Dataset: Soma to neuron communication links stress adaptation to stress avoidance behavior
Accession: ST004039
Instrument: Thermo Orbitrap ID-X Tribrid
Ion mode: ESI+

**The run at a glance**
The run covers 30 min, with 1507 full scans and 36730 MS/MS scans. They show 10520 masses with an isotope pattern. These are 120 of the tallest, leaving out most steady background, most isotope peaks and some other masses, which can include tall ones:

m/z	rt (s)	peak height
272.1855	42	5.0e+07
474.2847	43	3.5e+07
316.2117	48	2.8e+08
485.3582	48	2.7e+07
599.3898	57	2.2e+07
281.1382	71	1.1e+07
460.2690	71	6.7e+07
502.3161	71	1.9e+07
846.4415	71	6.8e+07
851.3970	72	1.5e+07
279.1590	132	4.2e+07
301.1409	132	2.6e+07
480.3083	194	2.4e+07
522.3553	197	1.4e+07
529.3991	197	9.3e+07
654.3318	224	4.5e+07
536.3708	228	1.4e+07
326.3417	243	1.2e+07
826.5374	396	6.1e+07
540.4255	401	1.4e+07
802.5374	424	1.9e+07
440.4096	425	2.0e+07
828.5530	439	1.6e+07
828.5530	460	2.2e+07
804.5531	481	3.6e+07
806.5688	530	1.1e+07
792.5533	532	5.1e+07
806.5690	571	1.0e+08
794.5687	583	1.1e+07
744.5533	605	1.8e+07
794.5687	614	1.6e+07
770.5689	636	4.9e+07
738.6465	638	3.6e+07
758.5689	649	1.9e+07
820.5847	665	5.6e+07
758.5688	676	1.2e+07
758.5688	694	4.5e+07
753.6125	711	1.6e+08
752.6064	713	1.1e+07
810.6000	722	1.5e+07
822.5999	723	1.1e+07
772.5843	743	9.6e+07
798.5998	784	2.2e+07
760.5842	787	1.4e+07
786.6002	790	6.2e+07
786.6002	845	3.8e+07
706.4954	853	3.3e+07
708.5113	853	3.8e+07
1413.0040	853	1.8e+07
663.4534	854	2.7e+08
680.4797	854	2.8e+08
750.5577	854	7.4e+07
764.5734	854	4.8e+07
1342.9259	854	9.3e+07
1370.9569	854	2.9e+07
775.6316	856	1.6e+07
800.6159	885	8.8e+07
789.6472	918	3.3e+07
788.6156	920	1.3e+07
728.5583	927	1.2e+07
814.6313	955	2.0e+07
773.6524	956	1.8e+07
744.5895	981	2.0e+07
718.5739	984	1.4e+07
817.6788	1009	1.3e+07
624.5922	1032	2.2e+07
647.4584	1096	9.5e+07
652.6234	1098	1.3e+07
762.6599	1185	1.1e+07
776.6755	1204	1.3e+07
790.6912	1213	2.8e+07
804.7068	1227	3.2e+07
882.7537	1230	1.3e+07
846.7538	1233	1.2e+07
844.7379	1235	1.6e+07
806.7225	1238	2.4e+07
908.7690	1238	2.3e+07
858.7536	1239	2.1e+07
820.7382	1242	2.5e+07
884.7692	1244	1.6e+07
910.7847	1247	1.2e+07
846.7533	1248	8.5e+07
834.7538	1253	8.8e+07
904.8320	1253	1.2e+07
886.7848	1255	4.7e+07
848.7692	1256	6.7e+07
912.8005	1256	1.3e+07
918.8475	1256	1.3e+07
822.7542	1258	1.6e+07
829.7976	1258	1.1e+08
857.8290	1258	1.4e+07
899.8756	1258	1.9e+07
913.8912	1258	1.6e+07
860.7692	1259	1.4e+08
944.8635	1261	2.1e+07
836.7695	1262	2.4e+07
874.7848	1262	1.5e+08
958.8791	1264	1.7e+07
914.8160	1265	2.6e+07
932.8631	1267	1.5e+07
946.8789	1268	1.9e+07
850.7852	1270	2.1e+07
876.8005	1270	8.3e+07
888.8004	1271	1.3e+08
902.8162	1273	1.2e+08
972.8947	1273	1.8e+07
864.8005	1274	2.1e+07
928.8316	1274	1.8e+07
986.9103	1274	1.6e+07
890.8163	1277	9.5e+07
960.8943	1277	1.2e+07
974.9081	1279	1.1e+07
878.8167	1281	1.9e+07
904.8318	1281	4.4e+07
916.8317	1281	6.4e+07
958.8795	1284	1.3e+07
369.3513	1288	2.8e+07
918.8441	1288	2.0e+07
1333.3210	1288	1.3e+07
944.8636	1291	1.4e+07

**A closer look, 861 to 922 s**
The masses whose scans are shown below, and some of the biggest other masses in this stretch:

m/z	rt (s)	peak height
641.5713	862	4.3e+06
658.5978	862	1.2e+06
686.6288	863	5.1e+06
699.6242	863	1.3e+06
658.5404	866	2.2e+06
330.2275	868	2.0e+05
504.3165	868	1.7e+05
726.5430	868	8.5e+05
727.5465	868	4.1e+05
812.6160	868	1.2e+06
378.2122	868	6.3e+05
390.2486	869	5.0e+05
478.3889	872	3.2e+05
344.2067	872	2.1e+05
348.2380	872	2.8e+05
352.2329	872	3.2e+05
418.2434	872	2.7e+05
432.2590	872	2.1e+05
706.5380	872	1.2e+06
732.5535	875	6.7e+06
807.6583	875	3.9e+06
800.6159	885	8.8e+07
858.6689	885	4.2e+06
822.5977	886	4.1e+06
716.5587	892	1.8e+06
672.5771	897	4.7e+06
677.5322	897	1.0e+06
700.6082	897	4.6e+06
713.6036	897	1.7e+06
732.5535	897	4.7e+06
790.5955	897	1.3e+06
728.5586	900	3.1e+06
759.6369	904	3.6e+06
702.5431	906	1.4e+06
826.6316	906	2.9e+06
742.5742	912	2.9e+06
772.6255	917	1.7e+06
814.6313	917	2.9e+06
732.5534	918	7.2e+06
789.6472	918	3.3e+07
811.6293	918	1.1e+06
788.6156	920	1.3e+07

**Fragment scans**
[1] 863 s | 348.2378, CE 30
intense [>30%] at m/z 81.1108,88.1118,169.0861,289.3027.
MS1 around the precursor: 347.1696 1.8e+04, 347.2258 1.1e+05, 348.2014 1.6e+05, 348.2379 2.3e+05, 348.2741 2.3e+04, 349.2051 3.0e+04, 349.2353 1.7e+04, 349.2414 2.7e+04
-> Assigned product ions: 169.0861 C9H13O3+, 88.1118 C5H14N+. Best ion formula, uncertain: C17H34NO6+. Confidence 0.62.

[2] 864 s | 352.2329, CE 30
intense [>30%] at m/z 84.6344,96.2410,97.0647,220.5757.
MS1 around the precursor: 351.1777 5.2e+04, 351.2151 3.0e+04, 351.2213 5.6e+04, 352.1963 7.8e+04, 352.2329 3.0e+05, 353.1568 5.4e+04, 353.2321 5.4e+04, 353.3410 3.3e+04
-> Composition C16H34NO7+; not identified further. Another ion of the same compound would help confirm this. Some main peaks are unassigned, so the spectrum may be mixed.

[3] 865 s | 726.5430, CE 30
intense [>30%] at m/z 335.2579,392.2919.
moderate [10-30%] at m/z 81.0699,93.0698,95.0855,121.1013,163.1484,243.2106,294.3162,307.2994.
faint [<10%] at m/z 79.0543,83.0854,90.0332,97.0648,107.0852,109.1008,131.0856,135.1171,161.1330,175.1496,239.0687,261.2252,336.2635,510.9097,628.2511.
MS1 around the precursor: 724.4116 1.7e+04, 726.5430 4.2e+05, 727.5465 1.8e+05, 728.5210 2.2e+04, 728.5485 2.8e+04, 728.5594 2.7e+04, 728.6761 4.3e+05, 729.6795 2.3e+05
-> Composition C41H77NO7P+; not identified further. Confidence 0.98. Class: Glycerophospholipids.

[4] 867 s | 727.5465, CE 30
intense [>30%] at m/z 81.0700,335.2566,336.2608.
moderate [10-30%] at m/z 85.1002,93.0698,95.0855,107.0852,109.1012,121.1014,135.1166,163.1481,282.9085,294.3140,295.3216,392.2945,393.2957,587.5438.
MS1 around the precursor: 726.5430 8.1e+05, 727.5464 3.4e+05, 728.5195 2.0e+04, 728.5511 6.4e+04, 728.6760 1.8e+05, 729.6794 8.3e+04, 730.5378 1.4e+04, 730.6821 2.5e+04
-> Composition C41H77NO7P+; not identified further. What was isolated is the M+1 isotope of that ion. Confidence 0.92.

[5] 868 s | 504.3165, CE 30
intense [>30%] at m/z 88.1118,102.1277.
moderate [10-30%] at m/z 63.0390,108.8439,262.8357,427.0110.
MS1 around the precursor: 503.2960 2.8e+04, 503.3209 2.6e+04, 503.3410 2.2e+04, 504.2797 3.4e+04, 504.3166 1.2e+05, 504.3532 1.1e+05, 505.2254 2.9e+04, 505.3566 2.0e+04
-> Fragments with one fitting formula: 102.1277 C6H16N+, 88.1118 C5H14N+. Formula candidates: C25H46NO9+ 0.48. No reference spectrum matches. The spectrum may be mixed.

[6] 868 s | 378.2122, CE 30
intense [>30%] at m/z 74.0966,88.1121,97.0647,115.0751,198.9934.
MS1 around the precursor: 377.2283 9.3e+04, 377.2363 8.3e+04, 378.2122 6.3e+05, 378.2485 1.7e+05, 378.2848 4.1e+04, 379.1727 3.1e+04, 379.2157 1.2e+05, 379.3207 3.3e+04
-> Composition C17H32NO8+; not identified further. A better scan would help confirm this. Confidence 0.96.

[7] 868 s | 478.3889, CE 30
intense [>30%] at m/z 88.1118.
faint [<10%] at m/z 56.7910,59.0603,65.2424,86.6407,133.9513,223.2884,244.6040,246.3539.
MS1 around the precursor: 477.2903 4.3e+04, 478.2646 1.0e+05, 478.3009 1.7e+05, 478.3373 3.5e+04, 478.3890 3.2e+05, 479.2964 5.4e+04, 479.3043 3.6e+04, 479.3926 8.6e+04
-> Best ion formula, uncertain: C29H52NO4+. Confidence 0.73. The spectrum may be mixed.

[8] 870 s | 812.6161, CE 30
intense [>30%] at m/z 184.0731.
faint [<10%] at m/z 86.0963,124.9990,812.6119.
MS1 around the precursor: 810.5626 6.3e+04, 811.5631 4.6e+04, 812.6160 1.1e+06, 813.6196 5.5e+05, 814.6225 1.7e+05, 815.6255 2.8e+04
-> [M+H]+ of PC 38:3, C46H86NO8P. Confidence 0.96.

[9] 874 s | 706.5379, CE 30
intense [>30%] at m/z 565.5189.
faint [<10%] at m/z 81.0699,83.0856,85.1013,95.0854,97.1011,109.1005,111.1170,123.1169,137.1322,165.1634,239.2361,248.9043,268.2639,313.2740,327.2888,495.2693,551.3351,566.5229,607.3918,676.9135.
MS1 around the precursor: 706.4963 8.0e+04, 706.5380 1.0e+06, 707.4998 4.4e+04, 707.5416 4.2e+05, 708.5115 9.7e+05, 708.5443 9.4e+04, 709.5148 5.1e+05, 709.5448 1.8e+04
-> Lipid: PE 33:0 (C38H76NO8P, [M+H]+).

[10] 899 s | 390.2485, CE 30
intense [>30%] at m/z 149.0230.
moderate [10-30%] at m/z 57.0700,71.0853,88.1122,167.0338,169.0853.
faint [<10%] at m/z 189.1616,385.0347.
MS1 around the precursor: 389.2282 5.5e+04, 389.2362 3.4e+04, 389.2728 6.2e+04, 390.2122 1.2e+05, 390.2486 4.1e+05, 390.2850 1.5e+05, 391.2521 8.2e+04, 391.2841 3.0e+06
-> Fragments with one fitting formula: 88.1122 C5H14N+, 71.0853 C5H11+, 57.0700 C4H9+. Formula: undetermined. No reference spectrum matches.

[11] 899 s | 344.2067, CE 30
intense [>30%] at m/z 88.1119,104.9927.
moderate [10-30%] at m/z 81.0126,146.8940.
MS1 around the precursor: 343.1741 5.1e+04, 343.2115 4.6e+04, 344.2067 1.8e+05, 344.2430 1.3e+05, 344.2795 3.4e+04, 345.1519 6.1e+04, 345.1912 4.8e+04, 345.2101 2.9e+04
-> Best ion formula, uncertain: C17H30NO6+. Another ion of the same compound would help confirm this. Confidence 0.81. The spectrum may be mixed.

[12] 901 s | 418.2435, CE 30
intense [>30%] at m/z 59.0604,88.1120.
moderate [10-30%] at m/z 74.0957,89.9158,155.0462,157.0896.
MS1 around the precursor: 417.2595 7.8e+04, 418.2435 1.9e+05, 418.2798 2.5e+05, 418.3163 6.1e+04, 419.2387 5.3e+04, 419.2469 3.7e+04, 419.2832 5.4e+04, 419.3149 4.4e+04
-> Fragments with one fitting formula: 88.1120 C5H14N+, 59.0604 C2H7N2+. Formula: undetermined. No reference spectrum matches. The spectrum may be mixed.

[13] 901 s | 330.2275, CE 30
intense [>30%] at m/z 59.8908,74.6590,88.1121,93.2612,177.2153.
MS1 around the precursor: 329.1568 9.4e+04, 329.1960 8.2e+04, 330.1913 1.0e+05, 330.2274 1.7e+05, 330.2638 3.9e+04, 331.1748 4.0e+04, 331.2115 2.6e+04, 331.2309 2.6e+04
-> Best ion formula, uncertain: C17H32NO5+. Some main peaks are unassigned, so the spectrum may be mixed.

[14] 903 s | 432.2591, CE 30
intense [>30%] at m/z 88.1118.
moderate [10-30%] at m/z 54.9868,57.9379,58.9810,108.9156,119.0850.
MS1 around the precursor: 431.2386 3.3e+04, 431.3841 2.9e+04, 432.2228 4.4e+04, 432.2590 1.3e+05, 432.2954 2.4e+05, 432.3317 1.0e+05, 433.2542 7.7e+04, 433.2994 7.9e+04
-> Fragments with one fitting formula: 119.0850 C9H11+, 88.1118 C5H14N+. Formula: undetermined. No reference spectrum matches. The spectrum may be mixed.

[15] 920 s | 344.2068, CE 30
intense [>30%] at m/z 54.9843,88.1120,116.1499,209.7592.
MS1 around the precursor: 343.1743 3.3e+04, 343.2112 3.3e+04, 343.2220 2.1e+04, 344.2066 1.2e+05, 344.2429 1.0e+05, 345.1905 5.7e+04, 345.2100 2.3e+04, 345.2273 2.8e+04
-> Best ion formula, uncertain: C17H30NO6+. Another ion of the same compound would help confirm this. Some main peaks are unassigned, so the spectrum may be mixed. The spectrum may be mixed.

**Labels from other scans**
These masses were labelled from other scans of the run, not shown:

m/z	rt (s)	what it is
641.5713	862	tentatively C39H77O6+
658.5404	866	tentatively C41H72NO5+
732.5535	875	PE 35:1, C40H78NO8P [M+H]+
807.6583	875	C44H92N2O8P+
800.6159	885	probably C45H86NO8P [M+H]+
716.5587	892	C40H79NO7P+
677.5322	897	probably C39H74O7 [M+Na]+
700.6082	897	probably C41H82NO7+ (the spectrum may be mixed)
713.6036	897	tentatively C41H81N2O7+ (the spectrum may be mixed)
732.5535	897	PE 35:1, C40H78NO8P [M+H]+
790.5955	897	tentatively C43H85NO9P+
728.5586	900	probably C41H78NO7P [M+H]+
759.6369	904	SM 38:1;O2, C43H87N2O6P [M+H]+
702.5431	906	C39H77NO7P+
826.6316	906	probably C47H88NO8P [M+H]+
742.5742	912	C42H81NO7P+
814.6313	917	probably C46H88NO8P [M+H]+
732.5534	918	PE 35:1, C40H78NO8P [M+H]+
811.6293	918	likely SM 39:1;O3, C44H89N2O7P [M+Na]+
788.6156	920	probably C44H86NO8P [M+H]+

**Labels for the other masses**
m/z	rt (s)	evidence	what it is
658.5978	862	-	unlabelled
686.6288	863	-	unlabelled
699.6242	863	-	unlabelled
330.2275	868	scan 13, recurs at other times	tentatively C17H32NO5+ (the spectrum may be mixed) (perhaps background, or a peak's tail)
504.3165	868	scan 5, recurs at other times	unlabelled (perhaps background, or a peak's tail)
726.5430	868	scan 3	C41H77NO7P+
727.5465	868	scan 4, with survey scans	probably an isotope peak of 726.5430
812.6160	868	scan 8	PC 38:3, C46H86NO8P [M+H]+
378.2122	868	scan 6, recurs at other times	probably C17H32NO8+ (perhaps background, or a peak's tail)
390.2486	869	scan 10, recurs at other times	unlabelled (perhaps background, or a peak's tail)
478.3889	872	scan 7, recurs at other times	tentatively C29H52NO4+ (the spectrum may be mixed) (perhaps background, or a peak's tail)
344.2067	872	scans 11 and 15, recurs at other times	tentatively C17H30NO6+ (the spectrum may be mixed) (perhaps background, or a peak's tail)
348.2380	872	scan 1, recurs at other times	tentatively C17H34NO6+ (perhaps background, or a peak's tail)
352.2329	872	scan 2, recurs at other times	probably C16H34NO7+ (the spectrum may be mixed) (perhaps background, or a peak's tail)
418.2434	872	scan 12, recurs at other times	unlabelled (perhaps background, or a peak's tail)
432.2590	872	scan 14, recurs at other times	unlabelled (perhaps background, or a peak's tail)
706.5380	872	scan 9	PE 33:0, C38H76NO8P [M+H]+
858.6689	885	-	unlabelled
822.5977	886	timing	probably [M+Na]+ of the molecule that gives 800.6159 (C45H86NO8P)
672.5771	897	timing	probably [M+NH4]+ of the molecule that gives 677.5322 (C39H74O7)
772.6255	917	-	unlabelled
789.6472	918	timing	probably [M+H]+ of the molecule that gives 811.6293 (likely SM 39:1;O3)

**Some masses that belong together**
- At 885 s, 2 masses probably come from one molecule, C45H86NO8P: 800.6159 [M+H]+ and 822.5977 [M+Na]+.
- At 897 s, 2 masses probably come from one molecule, C39H74O7: 677.5322 [M+Na]+ and 672.5771 [M+NH4]+.
- At 918 s, 2 masses probably come from one molecule, likely SM 39:1;O3 (C44H89N2O7P): 811.6293 [M+Na]+ and 789.6472 [M+H]+.